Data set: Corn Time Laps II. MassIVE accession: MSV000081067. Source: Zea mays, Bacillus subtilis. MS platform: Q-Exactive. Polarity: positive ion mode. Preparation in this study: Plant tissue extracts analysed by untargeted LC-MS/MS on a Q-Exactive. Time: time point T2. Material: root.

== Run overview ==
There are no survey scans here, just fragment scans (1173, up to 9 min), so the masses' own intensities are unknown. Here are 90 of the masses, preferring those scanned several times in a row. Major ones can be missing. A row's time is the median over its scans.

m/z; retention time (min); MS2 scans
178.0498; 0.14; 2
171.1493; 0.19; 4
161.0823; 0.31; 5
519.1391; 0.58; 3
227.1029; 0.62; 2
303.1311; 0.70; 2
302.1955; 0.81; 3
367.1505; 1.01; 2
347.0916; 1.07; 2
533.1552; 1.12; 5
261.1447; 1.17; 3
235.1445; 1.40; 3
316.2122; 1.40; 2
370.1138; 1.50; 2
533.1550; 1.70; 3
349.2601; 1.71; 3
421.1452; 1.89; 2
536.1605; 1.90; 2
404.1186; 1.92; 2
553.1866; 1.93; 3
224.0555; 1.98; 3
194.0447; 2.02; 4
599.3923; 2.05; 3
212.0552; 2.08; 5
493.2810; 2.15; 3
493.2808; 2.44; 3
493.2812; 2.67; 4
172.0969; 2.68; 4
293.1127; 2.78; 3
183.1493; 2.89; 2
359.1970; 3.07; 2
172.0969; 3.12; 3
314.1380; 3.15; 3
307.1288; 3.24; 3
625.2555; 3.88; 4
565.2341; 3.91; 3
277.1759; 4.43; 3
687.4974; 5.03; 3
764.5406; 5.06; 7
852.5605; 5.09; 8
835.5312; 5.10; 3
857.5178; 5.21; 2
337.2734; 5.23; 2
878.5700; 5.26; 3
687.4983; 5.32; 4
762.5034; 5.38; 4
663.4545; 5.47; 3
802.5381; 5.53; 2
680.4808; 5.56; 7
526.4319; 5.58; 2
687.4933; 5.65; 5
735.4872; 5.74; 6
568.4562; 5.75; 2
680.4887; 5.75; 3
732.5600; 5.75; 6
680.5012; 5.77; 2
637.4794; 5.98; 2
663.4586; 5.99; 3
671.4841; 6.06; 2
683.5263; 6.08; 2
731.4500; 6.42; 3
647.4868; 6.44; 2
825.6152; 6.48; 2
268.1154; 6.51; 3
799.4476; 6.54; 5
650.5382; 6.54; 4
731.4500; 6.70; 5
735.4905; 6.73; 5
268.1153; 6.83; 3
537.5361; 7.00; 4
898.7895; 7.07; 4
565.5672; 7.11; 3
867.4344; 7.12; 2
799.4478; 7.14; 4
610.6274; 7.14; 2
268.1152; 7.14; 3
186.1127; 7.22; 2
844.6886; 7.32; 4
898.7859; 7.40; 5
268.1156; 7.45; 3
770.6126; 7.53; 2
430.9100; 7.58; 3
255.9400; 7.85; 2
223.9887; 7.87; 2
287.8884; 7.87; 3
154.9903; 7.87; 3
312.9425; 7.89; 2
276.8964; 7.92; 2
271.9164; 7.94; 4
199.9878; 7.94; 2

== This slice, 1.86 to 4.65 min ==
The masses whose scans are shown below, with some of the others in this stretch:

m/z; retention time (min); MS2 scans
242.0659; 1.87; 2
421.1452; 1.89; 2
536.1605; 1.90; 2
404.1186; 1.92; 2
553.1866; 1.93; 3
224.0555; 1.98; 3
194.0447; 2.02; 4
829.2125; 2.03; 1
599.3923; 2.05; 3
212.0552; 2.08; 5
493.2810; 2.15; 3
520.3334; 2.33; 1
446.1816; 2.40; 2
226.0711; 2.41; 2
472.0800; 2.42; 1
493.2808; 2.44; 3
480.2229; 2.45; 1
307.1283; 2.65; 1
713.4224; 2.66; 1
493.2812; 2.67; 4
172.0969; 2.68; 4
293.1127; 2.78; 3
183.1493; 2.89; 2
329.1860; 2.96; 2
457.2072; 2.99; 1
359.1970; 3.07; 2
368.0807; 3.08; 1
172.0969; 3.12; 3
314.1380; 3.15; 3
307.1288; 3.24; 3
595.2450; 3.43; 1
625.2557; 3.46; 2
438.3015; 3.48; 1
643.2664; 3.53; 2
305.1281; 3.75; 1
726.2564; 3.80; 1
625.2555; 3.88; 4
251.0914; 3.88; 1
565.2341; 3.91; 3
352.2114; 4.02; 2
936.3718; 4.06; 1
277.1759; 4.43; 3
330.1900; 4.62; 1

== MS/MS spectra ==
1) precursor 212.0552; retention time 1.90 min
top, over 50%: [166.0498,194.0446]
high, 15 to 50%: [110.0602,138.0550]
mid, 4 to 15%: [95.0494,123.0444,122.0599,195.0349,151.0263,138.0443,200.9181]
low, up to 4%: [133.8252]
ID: Composition C9H10NO5+; not identified further. Likely class: Benzoxazines.
Peaks: 194.0446 C9H8NO4+ (H2O lost); 166.0498 C8H8NO3+ (CH2O2 lost); 138.0550 C7H8NO2+ (C2H2O3 lost); 123.0444 C7H7O2+ (C2H3NO3 lost); 122.0599 C7H8NO+ (C2H2O4 lost); 110.0602 C6H8NO+; 95.0494 C6H7O+

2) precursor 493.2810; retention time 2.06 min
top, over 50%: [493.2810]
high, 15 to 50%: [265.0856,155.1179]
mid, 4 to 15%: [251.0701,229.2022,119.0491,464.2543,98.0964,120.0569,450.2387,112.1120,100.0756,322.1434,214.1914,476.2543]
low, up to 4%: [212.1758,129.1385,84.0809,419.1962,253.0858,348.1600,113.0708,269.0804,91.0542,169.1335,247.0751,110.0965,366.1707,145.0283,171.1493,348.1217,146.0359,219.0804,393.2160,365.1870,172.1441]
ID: Composition C28H37N4O4+; not identified further. May be an in-source fragment.
Peaks: 493.2810 precursor; 476.2543 C28H34N3O4+ (NH3 lost); 464.2543 C27H34N3O4+ (CH3N lost); 450.2387 C26H32N3O4+ (C2H5N lost); 419.1962 C25H27N2O4+ (C3H10N2 lost); 348.1600 C22H22NO3+; 322.1434 C20H20NO3+; 269.0804 C16H13O4+; 265.0856 C17H13O3+; 253.0858 C16H13O3+; 251.0701 C16H11O3+; 247.0751 C17H11O2+; 229.2022 C11H25N4O+; 214.1914 C11H24N3O+; 212.1758 C11H22N3O+; 169.1335 C9H17N2O+; 155.1179 C8H15N2O+; 129.1385 C7H17N2+; 120.0569 C8H8O+•; 119.0491 C8H7O+; 113.0708 C5H9N2O+; 112.1120 C7H14N+; 100.0756 C5H10NO+; 98.0964 C6H12N+; 91.0542 C7H7+; 84.0809 C5H10N+

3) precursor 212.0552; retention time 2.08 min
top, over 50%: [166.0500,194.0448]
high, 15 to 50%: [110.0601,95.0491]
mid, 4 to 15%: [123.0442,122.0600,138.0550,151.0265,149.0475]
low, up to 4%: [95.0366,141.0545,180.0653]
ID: Composition C9H10NO5+; not identified further.
Peaks: 194.0448 C9H8NO4+ (H2O lost); 166.0500 C8H8NO3+ (CH2O2 lost); 138.0550 C7H8NO2+ (C2H2O3 lost); 123.0442 C7H7O2+ (C2H3NO3 lost); 122.0600 C7H8NO+ (C2H2O4 lost); 110.0601 C6H8NO+; 95.0491 C6H7O+

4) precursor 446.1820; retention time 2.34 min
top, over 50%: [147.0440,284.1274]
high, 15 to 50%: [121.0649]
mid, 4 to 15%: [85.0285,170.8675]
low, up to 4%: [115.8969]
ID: Tentatively O=C(C=Cc1ccc(OC2OC(CO)C(O)C(O)C2O)cc1)NCCc1ccc(O)cc1 or a related isomer (C23H27NO8, [M+H]+). Likely class: Organooxygen compounds.
Peaks: 284.1274 C17H18NO3+; 147.0440 C9H7O2+; 121.0649 C8H9O+; 85.0285 C4H5O2+

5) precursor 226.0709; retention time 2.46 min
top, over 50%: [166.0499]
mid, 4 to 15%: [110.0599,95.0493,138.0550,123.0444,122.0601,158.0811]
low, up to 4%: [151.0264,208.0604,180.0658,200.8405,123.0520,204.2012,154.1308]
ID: Composition C10H12NO5+; not identified further.
Peaks: 166.0499 C8H8NO3+ (C2H4O2 lost); 138.0550 C7H8NO2+ (C3H4O3 lost); 123.0444 C7H7O2+; 122.0601 C7H8NO+; 110.0599 C6H8NO+; 95.0493 C6H7O+

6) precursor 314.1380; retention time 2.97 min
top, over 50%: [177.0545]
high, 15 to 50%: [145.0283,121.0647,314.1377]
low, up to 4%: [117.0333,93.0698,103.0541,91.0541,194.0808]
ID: Neutral formula C18H19NO4 ([M+H]+); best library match feruloyltyramine, SMILES COc1cc(C=CC(=O)NCCc2ccc(O)cc2)ccc1O.
Peaks: 314.1377 precursor; 194.0808 C10H12NO3+ from *NC(=O)C=Cc1ccc(O)c(OC)c1; 177.0545 C10H9O3+ feruloyl acylium; 145.0283 C9H5O2+; 121.0647 C8H9O+ from *CCc1ccc(O)cc1; 117.0333 C8H5O+; 103.0541 C8H7+; 93.0698 C7H9+; 91.0541 C7H7+ benzyl/tropylium

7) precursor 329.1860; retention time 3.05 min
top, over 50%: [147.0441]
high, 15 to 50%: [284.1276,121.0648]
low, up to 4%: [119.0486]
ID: Composition C19H25N2O3+; not identified further.
Peaks: 284.1276 C17H18NO3+ (C2H7N lost); 147.0441 C9H7O2+; 121.0648 C8H9O+

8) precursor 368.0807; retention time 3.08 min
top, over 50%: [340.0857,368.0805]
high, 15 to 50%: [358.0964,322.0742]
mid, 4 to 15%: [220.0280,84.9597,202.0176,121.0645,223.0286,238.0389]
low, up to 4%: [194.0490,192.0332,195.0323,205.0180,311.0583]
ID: Losses from the precursor: CO to 340.0857, CH2O2 to 322.0742.

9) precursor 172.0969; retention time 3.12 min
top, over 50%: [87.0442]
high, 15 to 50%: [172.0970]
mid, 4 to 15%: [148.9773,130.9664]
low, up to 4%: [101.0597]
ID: Composition C8H14NO3+; not identified further. May be an in-source fragment.
Peaks: 172.0970 precursor; 87.0442 C4H7O2+ (C4H7NO lost)

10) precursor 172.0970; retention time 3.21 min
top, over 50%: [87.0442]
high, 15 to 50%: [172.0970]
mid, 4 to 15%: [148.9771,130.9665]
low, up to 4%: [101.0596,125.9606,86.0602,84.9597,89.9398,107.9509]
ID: Composition C8H14NO3+; not identified further. May be an in-source fragment.
Peaks: 172.0970 precursor; 87.0442 C4H7O2+ (C4H7NO lost)

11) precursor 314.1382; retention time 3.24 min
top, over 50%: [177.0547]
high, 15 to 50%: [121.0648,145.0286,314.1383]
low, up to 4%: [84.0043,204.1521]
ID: Composition C18H20NO4+; not identified further.
Peaks: 314.1383 precursor; 177.0547 C10H9O3+; 145.0286 C9H5O2+; 121.0648 C8H9O+

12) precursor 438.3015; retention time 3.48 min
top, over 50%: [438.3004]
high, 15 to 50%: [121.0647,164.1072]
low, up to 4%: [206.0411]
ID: Best ion formula, uncertain: C28H40NO3+.
Structure candidates for C28H39NO3 [M+H]+, most likely first: CCC(=O)N(CCC1(c2ccc(C)cc2)CCOC(C(C)C)C1)Cc1ccc(OC)cc1: 37%; none of these: 63%
Peaks: 438.3004 precursor; 164.1072 C10H14NO+; 121.0647 C8H9O+

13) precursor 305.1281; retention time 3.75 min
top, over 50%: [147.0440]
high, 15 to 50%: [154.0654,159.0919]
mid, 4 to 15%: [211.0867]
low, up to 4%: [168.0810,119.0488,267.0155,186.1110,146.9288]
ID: Ion C19H17N2O2+, likely [M+H]+ of C19H16N2O2; structure open.
Structure candidates for C19H18N2O3 [M+H-H2O]+, most likely first: N-(p-Coumaroyl) serotonin, O=C(C=Cc1ccc(O)cc1)NCCc1c[nH]c2ccc(O)cc12: 12%; none of these: 88%
Peaks: 211.0867 C13H11N2O+ (C6H6O lost); 159.0919 C10H11N2+; 154.0654 C11H8N+; 147.0440 C9H7O2+

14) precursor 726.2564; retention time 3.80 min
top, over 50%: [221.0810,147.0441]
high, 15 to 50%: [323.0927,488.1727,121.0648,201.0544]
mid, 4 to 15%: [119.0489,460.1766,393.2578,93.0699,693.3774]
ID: Formula candidates: C40H40NO12+ 0.20. Fragments with one fitting formula: 121.0648 C8H9O+, 93.0699 C7H9+.

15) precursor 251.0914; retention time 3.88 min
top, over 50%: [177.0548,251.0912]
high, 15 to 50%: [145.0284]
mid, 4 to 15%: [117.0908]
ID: Ion C13H15O5+, likely [M+H]+ of C13H14O5; structure open.
Peaks: 251.0912 precursor; 177.0548 C10H9O3+ (C3H6O2 lost); 145.0284 C9H5O2+

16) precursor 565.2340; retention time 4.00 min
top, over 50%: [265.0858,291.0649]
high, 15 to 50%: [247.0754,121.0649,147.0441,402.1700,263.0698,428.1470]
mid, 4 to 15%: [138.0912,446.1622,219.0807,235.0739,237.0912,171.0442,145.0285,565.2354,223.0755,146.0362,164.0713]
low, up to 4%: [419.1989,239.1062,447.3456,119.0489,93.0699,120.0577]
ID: Tentatively O=C(C=Cc1ccc2c(c1)C(C(=O)NCCc1ccc(O)cc1)C(c1ccc(O)cc1)O2)NCCc1ccc(O)cc1 (C34H32N2O6, [M+H]+). Likely class: 2-arylbenzofuran flavonoids.
Structure candidates for C34H32N2O6 [M+H]+, most likely first: O=C(C=Cc1ccc2c(c1)C(C(=O)NCCc1ccc(O)cc1)C(c1ccc(O)cc1)O2)NCCc1ccc(O)cc1: 69%; none of these: 31%
Peaks: 565.2354 precursor; 446.1622 C29H22N2O3+•; 402.1700 C25H24NO4+; 291.0649 C18H11O4+; 265.0858 C17H13O3+; 263.0698 C17H11O3+; 247.0754 C17H11O2+; 237.0912 C16H13O2+; 223.0755 C15H11O2+; 219.0807 C16H11O+; 171.0442 C11H7O2+; 164.0713 C9H10NO2+; 147.0441 C9H7O2+; 145.0285 C9H5O2+; 138.0912 C8H12NO+; 121.0649 C8H9O+

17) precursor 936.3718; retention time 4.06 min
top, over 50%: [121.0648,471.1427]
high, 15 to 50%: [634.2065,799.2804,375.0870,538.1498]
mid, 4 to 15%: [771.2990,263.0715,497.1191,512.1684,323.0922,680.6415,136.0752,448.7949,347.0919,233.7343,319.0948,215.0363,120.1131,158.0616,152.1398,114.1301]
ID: Fragments with one fitting formula: 121.0648 C8H9O+, 120.1131 C4H14N3O+.

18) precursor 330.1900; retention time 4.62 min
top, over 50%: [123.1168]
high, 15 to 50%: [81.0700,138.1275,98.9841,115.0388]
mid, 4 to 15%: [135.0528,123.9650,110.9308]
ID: Best ion formula, uncertain: C16H28NO6+.
Peaks: 138.1275 C9H16N+; 123.1168 C9H15+; 115.0388 C5H7O3+; 81.0700 C6H9+

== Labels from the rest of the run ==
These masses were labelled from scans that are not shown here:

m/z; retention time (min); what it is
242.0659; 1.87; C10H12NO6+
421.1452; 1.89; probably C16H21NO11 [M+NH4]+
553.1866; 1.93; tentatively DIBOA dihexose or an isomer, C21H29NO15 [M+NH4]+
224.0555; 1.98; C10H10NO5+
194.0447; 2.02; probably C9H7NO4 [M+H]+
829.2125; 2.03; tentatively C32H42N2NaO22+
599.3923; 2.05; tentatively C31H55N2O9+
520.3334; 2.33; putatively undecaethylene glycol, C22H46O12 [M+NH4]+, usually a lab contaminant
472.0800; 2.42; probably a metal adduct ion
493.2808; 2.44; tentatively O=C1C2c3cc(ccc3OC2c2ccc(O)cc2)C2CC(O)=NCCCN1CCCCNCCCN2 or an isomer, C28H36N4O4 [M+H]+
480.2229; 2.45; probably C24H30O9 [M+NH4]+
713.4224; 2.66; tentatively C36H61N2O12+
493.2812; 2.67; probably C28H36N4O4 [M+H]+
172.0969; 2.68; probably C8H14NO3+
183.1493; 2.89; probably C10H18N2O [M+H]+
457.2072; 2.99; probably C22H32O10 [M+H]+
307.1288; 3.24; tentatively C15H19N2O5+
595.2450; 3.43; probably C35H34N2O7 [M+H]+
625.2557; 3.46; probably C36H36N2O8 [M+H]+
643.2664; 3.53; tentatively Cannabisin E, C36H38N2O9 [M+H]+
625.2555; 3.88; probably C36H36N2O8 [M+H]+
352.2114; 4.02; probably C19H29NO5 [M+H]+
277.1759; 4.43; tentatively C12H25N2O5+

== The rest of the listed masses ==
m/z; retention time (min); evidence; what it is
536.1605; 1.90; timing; probably [M+H]+ of the molecule that gives 553.1866 (tentatively DIBOA dihexose or an isomer)
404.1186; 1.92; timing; probably [M+H]+ of the molecule that gives 421.1452 (C16H21NO11)
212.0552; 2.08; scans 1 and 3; C9H10NO5+
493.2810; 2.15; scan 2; C28H37N4O4+
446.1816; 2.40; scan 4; tentatively O=C(C=Cc1ccc(OC2OC(CO)C(O)C(O)C2O)cc1)NCCc1ccc(O)cc1 or an isomer, C23H27NO8 [M+H]+
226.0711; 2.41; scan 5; C10H12NO5+
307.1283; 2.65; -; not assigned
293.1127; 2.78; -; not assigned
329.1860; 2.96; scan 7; C19H25N2O3+
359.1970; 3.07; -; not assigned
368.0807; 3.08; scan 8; not assigned
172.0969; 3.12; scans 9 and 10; probably C8H14NO3+
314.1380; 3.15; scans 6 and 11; putatively feruloyltyramine, C18H19NO4 [M+H]+
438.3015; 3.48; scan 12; tentatively C28H40NO3+
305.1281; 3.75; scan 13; probably C19H16N2O2 [M+H]+
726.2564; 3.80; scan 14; not assigned
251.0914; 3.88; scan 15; probably C13H14O5 [M+H]+
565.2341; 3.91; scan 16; tentatively O=C(C=Cc1ccc2c(c1)C(C(=O)NCCc1ccc(O)cc1)C(c1ccc(O)cc1)O2)NCCc1ccc(O)cc1, C34H32N2O6 [M+H]+
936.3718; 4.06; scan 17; not assigned
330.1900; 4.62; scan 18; tentatively C16H28NO6+

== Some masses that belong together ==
- At 1.89 min, 2 masses probably come from one molecule, C16H21NO11: 421.1452 [M+NH4]+ and 404.1186 [M+H]+.
- At 1.93 min, 2 masses probably come from one molecule, tentatively DIBOA dihexose or an isomer (C21H29NO15): 553.1866 [M+NH4]+ and 536.1605 [M+H]+.